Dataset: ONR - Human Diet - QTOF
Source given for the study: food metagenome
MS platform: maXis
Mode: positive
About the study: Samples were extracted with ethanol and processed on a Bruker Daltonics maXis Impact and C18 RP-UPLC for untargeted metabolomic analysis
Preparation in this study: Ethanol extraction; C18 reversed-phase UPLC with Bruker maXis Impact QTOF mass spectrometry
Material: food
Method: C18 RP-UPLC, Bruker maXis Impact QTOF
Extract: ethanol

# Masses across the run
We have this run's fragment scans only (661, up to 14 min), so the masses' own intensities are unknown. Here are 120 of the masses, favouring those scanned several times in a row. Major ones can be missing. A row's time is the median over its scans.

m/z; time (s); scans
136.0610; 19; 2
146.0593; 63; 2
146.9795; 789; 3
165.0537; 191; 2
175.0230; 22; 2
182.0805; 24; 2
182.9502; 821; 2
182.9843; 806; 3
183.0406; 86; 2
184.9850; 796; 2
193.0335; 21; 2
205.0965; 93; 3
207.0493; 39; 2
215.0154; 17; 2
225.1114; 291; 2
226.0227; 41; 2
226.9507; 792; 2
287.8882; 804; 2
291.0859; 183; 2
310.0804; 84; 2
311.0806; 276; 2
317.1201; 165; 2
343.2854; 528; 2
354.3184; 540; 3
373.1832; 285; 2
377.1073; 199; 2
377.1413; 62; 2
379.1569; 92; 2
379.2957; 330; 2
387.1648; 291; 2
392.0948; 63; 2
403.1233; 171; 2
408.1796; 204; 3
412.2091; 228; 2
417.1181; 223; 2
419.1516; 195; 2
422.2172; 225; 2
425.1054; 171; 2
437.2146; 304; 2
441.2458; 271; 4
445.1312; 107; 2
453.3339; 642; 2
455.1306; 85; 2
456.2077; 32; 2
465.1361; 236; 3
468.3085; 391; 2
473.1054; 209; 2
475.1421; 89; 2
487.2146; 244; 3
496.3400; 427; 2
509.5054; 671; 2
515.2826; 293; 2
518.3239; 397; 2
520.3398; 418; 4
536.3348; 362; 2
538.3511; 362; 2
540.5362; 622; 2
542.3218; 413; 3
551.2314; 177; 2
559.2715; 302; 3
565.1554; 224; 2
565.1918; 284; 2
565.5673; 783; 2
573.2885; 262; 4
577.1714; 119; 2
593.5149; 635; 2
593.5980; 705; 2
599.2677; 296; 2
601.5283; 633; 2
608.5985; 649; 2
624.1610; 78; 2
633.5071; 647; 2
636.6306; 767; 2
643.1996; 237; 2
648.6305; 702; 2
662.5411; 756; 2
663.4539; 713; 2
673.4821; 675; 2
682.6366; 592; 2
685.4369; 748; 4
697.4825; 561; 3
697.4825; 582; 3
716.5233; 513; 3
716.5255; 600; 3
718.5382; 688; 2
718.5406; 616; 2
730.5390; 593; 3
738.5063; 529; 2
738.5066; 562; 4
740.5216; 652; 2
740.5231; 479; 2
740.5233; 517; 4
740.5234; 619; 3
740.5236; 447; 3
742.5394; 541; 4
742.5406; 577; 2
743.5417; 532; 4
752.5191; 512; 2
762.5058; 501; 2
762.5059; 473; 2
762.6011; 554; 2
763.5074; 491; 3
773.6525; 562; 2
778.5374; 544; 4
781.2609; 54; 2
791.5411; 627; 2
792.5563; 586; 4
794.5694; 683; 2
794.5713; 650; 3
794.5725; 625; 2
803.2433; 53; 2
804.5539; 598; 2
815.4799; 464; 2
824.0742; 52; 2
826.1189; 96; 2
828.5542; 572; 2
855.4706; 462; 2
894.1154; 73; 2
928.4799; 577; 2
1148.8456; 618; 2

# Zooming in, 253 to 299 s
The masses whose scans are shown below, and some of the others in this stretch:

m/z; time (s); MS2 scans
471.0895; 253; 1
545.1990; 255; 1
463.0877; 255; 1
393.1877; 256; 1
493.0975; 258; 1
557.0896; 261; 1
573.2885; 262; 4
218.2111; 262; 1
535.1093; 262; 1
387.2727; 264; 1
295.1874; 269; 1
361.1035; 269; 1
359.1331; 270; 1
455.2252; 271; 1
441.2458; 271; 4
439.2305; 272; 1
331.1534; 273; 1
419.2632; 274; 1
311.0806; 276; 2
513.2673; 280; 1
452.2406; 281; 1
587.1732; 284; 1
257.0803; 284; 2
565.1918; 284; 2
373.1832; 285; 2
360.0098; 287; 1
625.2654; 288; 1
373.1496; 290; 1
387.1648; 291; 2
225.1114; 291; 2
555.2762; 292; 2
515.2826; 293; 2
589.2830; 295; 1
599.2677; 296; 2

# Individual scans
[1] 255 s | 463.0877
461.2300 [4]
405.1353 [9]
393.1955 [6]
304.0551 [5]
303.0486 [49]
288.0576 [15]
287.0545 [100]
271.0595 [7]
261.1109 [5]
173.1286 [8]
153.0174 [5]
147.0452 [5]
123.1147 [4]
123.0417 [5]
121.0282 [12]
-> The ion is C21H19O12+. Class: Flavonoids.
Peak assignments:
- 303.0486 C15H11O7+
- 287.0545 C15H11O6+
- 271.0595 C15H11O5+
- 153.0174 C7H5O4+
- 121.0282 C7H5O2+
Structure candidates, most likely first:
- Scutellarein-7-glucuronide, O=C(O)C1OC(Oc2cc3oc(-c4ccc(O)cc4)cc(=O)c3c(O)c2O)C(O)C(O)C1O as [M+H]+, p=0.13
- Luteolin 7-glucuronide, O=C(O)C1OC(Oc2cc(O)c3c(=O)cc(-c4ccc(O)c(O)c4)oc3c2)C(O)C(O)C1O as [M+H]+, p=0.06
- O=C(O)C1OC(Oc2cc3c(O)cc(O)cc3[o+]c2-c2ccc(O)c(O)c2)C(O)C(O)C1O as [M]+, p=0.05
- none of these, p=0.76

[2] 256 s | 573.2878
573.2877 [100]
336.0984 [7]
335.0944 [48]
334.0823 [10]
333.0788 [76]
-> Ion C26H46NaO12+, likely [M+Na]+ of C26H46O12; structure open.

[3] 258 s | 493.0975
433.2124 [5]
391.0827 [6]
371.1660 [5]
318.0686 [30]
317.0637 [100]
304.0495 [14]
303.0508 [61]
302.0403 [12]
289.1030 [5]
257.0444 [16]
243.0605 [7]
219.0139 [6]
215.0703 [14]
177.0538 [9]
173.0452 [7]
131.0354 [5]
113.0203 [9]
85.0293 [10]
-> Likely COc1cc(-c2oc3cc(O)cc(O)c3c(=O)c2OC2OC(C(=O)O)C(O)C(O)C2O)ccc1O or a close isomer (C22H20O13, [M+H]+). Class: Flavonoids.
Peak assignments:
- 317.0637 C16H13O7+
- 303.0508 C15H11O7+
- 289.1030 C16H17O5+
- 257.0444 C14H9O5+
- 219.0139 C7H7O8+
- 215.0703 C13H11O3+
- 177.0538 C10H9O3+
- 173.0452 C7H9O5+
- 85.0293 C4H5O2+

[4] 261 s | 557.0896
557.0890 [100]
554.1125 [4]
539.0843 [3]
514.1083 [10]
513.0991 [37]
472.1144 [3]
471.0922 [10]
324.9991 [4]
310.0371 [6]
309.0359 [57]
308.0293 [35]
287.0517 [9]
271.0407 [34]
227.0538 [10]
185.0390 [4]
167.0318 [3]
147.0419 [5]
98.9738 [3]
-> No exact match. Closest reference: Quercetin 3-O-malonylglucoside, O=C(O)CC(=O)OCC1OC(Oc2c(-c3ccc(O)c(O)c3)oc3cc(O)cc(O)c3c2=O)C(O)C(O)C1O ([M+Na]+ 573.0851), shifted by -15.9949 (-O). That gives C24H22O14 ([M+Na]+). The scaffold is a hypothesis.
Peak assignments:
- 557.0890 precursor
- 513.0991 C23H22NaO12+ (loss of CO2)
- 271.0407 C9H12NaO8+

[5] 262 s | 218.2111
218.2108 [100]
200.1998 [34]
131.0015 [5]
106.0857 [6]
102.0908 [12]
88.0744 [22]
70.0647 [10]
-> The ion is C12H28NO2+.
Peak assignments:
- 218.2108 precursor
- 200.1998 C12H26NO+ (loss of H2O)

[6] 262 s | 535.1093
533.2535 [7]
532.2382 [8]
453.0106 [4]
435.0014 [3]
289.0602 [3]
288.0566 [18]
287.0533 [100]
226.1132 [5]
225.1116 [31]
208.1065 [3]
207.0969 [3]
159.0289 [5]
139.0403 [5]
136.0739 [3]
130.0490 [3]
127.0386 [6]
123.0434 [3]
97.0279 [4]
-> Comes out with scan 4, and together they fit one molecule, C24H22O14, as [M+Na]+ there and [M+H]+ here. That would make the ion C24H23O14+.
Peak assignments:
- 287.0533 C15H11O6+
- 225.1116 C12H17O4+
- 159.0289 C6H7O5+
- 127.0386 C6H7O3+
- 97.0279 C5H5O2+
Structure candidates for C24H22O14 [M+H]+, most likely first:
- O=C(O)CC(=O)OC1C(O)C(CO)OC(Oc2c(-c3ccc(O)cc3)oc3cc(O)cc(O)c3c2=O)C1O, p=0.08
- O=C(O)CC(=O)OC1C(CO)OC(Oc2c(-c3ccc(O)cc3)oc3cc(O)cc(O)c3c2=O)C(O)C1O, p=0.05
- UNII-Y21Y84KXUM, O=C(O)CC(=O)OCC1OC(Oc2c(-c3ccc(O)cc3)oc3cc(O)cc(O)c3c2=O)C(O)C(O)C1O, p=0.04
- none of these, p=0.83

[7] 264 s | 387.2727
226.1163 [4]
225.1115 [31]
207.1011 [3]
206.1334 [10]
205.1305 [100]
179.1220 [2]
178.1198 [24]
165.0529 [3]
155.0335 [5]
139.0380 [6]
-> The ion is C20H36N4NaO2+.
Peak assignments:
- 205.1305 C10H18N2NaO+
- 178.1198 C9H17NNaO+

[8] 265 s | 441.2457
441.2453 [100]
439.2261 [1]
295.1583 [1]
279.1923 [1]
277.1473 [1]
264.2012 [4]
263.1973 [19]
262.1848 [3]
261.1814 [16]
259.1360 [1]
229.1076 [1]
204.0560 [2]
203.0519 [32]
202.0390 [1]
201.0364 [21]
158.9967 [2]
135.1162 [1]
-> Ion C21H38NaO8+, likely [M+Na]+ of C21H38O8; structure open.
Peak assignments:
- 441.2453 precursor
- 261.1814 C15H26NaO2+
- 203.0519 C6H12NaO6+
- 201.0364 C6H10NaO6+

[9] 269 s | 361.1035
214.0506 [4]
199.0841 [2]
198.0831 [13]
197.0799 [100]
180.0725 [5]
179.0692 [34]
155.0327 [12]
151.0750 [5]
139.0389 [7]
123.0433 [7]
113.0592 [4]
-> Tentative formulas, best first: C17H17N2O7+ 0.45.

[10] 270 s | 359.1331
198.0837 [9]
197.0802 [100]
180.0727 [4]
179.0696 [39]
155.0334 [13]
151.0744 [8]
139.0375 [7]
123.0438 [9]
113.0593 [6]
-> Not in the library, but it fragments like Phloracetophenone 4'-O-glucoside (CC(=O)c1c(O)cc(OC2OC(CO)C(O)C(O)C2O)cc1O) offset by +28.0313 = +C2H4. Ion C16H23O9+, neutral C16H22O9. The link is tentative.
Peak assignments:
- 197.0802 C10H13O4+
- 179.0696 C10H11O3+
- 151.0744 C9H11O2+
- 123.0438 C7H7O2+
- 113.0593 C6H9O2+

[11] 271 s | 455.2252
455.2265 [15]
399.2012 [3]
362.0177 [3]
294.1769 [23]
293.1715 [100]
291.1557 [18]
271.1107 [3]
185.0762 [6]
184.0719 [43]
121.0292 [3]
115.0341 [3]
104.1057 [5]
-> Losses from the precursor: C6H10O5 to 293.1715. By mass alone: 104.1057 C5H14NO+.

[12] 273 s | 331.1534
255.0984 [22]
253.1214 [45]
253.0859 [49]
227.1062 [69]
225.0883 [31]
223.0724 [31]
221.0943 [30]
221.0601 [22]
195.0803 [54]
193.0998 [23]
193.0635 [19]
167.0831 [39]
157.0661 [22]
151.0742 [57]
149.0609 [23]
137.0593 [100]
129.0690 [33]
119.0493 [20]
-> The ion is C19H23O5+.
Peak assignments:
- 255.0984 C16H15O3+ (loss of C3H8O2)
- 253.1214 C17H17O2+ (loss of C2H6O3)
- 253.0859 C16H13O3+
- 227.1062 C15H15O2+
- 225.0883 C15H13O2+
- 221.0943 C16H13O+
- 195.0803 C14H11O+
- 193.0998 C15H13+
- 167.0831 C13H11+
- 151.0742 C9H11O2+
- 137.0593 C8H9O2+
- 129.0690 C10H9+
- 119.0493 C8H7O+

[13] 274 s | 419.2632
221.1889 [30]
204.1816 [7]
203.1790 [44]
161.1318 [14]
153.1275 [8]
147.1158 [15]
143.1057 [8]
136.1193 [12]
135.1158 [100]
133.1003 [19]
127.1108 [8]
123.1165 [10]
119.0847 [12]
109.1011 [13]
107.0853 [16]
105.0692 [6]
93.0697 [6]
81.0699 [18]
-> Appears at about the same time as scan 8, and the two masses fit one molecule, C21H38O8, as [M+Na]+ there and [M+H]+ here. That would make the ion C21H39O8+.
Peak assignments:
- 221.1889 C15H25O+
- 203.1790 C15H23+
- 161.1318 C12H17+
- 147.1158 C11H15+
- 135.1158 C10H15+
- 133.1003 C10H13+
- 123.1165 C9H15+
- 119.0847 C9H11+
- 109.1011 C8H13+
- 107.0853 C8H11+
- 105.0692 C8H9+
- 93.0697 C7H9+
- 81.0699 C6H9+

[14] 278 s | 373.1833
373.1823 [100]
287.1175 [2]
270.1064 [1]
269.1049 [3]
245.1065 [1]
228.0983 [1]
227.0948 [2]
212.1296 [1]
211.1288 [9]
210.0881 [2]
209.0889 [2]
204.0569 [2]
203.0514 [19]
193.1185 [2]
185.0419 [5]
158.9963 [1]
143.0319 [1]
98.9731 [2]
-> Ion C16H30NaO8+, likely [M+Na]+ of C16H30O8; structure open.
Peak assignments:
- 373.1823 precursor
- 211.1288 C10H20NaO3+
- 203.0514 C6H12NaO6+
- 193.1185 C10H18NaO2+

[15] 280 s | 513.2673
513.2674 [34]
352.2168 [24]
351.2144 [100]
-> Ion C24H42NaO10+, likely [M+Na]+ of C24H42O10; structure open.

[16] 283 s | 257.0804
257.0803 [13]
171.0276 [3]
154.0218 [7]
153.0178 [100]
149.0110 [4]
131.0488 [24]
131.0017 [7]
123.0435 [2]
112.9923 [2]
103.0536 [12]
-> [M+H]+ of Pinocembrin (C15H12O4); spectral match. O=C1CC(c2ccccc2)Oc2cc(O)cc(O)c21. Class: Flavonoids.
Peak assignments:
- 257.0803 precursor
- 153.0178 C7H5O4+
- 131.0488 C9H7O+
- 123.0435 C7H7O2+
- 103.0536 C8H7+

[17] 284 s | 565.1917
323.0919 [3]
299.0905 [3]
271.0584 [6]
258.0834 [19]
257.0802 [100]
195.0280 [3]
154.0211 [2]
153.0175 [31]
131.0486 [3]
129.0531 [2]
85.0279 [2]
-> [M+H]+ of C27H32O13; a weak lead is CC1OC(OCC2OC(Oc3cc(O)c4c(c3)OC(c3ccccc3)CC4=O)C(O)C(O)C2O)C(O)C(O)C1O or something close to it. Class: Flavonoids.
Peak assignments:
- 271.0584 C15H11O5+
- 257.0802 C15H13O4+
- 153.0175 C7H5O4+
Structure candidates for C27H32O13 [M+H]+, most likely first:
- CC1OC(OCC2OC(Oc3cc(O)c4c(c3)OC(c3ccccc3)CC4=O)C(O)C(O)C2O)C(O)C(O)C1O, p=0.24
- Pinocembrin 7-rhamnosylglucoside, CC1OC(OC2C(Oc3cc(O)c4c(c3)OC(c3ccccc3)CC4=O)OC(CO)C(O)C2O)C(O)C(O)C1O, p=0.17
- CC1OC(OC2C(O)C(CO)OC(Oc3cc(O)c4c(c3)OC(c3ccccc3)CC4=O)C2O)C(O)C(O)C1O, p=0.04
- none of these, p=0.55

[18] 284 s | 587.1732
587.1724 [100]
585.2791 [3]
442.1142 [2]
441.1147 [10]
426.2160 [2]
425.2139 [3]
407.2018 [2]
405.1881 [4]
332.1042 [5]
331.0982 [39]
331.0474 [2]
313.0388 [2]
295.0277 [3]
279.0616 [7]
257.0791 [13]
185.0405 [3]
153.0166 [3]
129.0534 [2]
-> Comes out with scan 17, and together they fit one molecule, C27H32O13, as [M+H]+ there and [M+Na]+ here. The ion is then C27H32NaO13+.
Peak assignments:
- 587.1724 precursor
- 441.1147 C21H22NaO9+
- 185.0405 C6H10NaO5+
- 129.0534 C6H9O3+
Structure candidates for C27H32O13 [M+Na]+, most likely first:
- Pinocembrin 7-rhamnosylglucoside, CC1OC(OC2C(Oc3cc(O)c4c(c3)OC(c3ccccc3)CC4=O)OC(CO)C(O)C2O)C(O)C(O)C1O, p=0.08
- CC1OC(OCC2OC(Oc3cc(O)c4c(c3)OC(c3ccccc3)CC4=O)C(O)C(O)C2O)C(O)C(O)C1O, p=0.05
- none of these, p=0.87

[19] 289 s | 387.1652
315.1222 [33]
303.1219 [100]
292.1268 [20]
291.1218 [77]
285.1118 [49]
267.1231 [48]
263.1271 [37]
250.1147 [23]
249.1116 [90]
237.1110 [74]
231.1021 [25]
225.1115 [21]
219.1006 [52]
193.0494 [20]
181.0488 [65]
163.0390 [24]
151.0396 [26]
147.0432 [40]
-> Ion C18H27O9+, likely [M+H]+ of C18H26O9; structure open.
Peak assignments:
- 315.1222 C18H19O5+
- 303.1219 C17H19O5+
- 291.1218 C16H19O5+
- 285.1118 C17H17O4+
- 267.1231 C14H19O5+
- 263.1271 C15H19O4+
- 249.1116 C14H17O4+
- 237.1110 C13H17O4+
- 225.1115 C12H17O4+
- 219.1006 C13H15O3+
- 193.0494 C10H9O4+
- 181.0488 C9H9O4+
- 163.0390 C9H7O3+
- 151.0396 C8H7O3+
- 147.0432 C9H7O2+
Structure candidates for C18H26O9 [M+H]+, most likely first:
- CC(C)CCC(=O)c1c(O)cc(O)c(C2OC(CO)C(O)C(O)C2O)c1O (in silico), p=0.08
- CCCCCC(=O)c1c(O)cc(O)c(C2OC(CO)C(O)C(O)C2O)c1O (in silico), p=0.03
- none of these, p=0.89

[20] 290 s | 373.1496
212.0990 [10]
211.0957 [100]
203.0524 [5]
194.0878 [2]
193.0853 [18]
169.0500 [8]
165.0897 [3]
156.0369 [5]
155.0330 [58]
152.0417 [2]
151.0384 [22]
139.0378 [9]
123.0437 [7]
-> Ion C17H25O9+, likely [M+H]+ of C17H24O9; structure open. Class: Organooxygen compounds.
Peak assignments:
- 211.0957 C11H15O4+
- 203.0524 C8H11O6+
- 193.0853 C11H13O3+
- 169.0500 C8H9O4+
- 155.0330 C7H7O4+
- 151.0384 C8H7O3+
- 139.0378 C7H7O3+
- 123.0437 C7H7O2+
Structure candidates for C17H24O9 [M+H]+, most likely first:
- 1-[(3-methylbutanoyl)phloroglucinyl]-glucopyranoside, CC(C)CC(=O)c1c(O)cc(O)cc1OC1OC(CO)C(O)C(O)C1O, p=0.07
- CC(C)CC(=O)c1c(O)cc(OC2OC(CO)C(O)C(O)C2O)cc1O (in silico), p=0.05
- multifidol glucoside, CCC(C)C(=O)c1c(O)cc(O)cc1OC1OC(CO)C(O)C(O)C1O, p=0.04
- none of these, p=0.84

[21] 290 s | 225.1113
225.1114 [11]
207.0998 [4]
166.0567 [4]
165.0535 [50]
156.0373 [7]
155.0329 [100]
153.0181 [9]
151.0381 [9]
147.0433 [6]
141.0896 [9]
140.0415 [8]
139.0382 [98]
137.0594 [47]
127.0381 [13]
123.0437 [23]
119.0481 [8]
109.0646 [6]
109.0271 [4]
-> The ion is C12H17O4+. Class: Organooxygen compounds.
Peak assignments:
- 225.1114 precursor
- 207.0998 C12H15O3+ (loss of H2O)
- 165.0535 C9H9O3+ (loss of C3H8O)
- 155.0329 C7H7O4+ (loss of C5H10)
- 153.0181 C7H5O4+ (loss of C5H12)
- 151.0381 C8H7O3+ (loss of C4H10O)
- 147.0433 C9H7O2+
- 141.0896 C8H13O2+ (loss of C4H4O2)
- 139.0382 C7H7O3+ (loss of C5H10O)
- 137.0594 C8H9O2+ (loss of C4H8O2)
- 127.0381 C6H7O3+ (loss of C6H10O)
- 123.0437 C7H7O2+
- 119.0481 C8H7O+
- 109.0646 C7H9O+
- 109.0271 C6H5O2+

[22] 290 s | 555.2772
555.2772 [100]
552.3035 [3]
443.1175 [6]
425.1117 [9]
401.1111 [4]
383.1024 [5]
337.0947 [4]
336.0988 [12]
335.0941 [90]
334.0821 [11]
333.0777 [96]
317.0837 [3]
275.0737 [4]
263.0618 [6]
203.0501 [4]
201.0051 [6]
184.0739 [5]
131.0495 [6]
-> Ion C26H44NaO11+, likely [M+Na]+ of C26H44O11; structure open.
Peak assignments:
- 555.2772 precursor
- 263.0618 C6H15O11+
- 131.0495 C9H7O+

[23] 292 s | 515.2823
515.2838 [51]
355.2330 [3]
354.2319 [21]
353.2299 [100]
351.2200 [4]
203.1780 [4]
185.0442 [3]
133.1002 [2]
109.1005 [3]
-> Ion C24H44NaO10+, likely [M+Na]+ of C24H44O10; structure open.

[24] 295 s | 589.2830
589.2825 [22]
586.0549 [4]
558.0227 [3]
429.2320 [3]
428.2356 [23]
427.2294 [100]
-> Losses from the precursor: C6H10O5 to 427.2294. Tentative formulas, best first: C28H45O13+ 0.11.

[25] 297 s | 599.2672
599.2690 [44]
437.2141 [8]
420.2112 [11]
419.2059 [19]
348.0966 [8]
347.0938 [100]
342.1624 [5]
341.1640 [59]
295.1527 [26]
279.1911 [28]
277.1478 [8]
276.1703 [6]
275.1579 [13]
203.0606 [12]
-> Ion C27H44NaO13+, likely [M+Na]+ of C27H44O13; structure open.
Peak assignments:
- 599.2690 precursor
- 419.2059 C21H32NaO7+
- 279.1911 C15H28NaO3+
- 275.1579 C15H24NaO3+

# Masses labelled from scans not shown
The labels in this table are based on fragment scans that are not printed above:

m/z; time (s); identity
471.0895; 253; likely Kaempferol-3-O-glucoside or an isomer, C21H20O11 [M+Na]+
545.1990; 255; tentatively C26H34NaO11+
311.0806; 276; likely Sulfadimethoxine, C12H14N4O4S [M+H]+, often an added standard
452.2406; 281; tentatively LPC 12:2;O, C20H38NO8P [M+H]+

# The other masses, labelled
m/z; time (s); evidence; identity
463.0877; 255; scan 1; C21H19O12+
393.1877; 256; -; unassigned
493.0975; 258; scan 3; likely COc1cc(-c2oc3cc(O)cc(O)c3c(=O)c2OC2OC(C(=O)O)C(O)C(O)C2O)ccc1O or an isomer, C22H20O13 [M+H]+
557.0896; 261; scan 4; probably C24H22O14 [M+Na]+
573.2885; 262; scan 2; probably C26H46O12 [M+Na]+
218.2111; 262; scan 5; C12H28NO2+
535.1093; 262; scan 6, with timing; probably [M+H]+ of the molecule that gives 557.0896 (C24H22O14)
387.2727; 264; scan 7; C20H36N4NaO2+
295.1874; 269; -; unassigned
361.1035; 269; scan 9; unassigned
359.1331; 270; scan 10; C16H23O9+
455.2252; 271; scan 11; unassigned
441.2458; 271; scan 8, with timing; probably [M+Na]+ of the molecule that gives 419.2632 (C21H38O8)
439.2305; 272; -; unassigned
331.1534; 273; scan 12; C19H23O5+
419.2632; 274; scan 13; probably C21H38O8 [M+H]+
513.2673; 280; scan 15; probably C24H42O10 [M+Na]+
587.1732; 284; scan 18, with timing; probably [M+Na]+ of the molecule that gives 565.1918 (C27H32O13)
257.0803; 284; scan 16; putatively Pinocembrin, C15H12O4 [M+H]+
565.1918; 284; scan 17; tentatively CC1OC(OCC2OC(Oc3cc(O)c4c(c3)OC(c3ccccc3)CC4=O)C(O)C(O)C2O)C(O)C(O)C1O or an isomer, C27H32O13 [M+H]+
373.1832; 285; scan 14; probably C16H30O8 [M+Na]+
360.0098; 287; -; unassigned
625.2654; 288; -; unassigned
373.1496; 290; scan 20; probably C17H24O9 [M+H]+
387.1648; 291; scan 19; probably C18H26O9 [M+H]+
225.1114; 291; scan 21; C12H17O4+
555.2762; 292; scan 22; probably C26H44O11 [M+Na]+
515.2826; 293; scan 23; probably C24H44O10 [M+Na]+
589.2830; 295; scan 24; unassigned
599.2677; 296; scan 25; probably C27H44O13 [M+Na]+

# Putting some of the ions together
- At 261 s, 2 masses probably come from one molecule, C24H22O14: 557.0896 [M+Na]+ and 535.1093 [M+H]+.
- At 274 s, 2 masses probably come from one molecule, C21H38O8: 419.2632 [M+H]+ and 441.2458 [M+Na]+.
- At 284 s, 2 masses probably come from one molecule, tentatively CC1OC(OCC2OC(Oc3cc(O)c4c(c3)OC(c3ccccc3)CC4=O)C(O)C(O)C2O)C(O)C(O)C1O or an isomer (C27H32O13): 565.1918 [M+H]+ and 587.1732 [M+Na]+.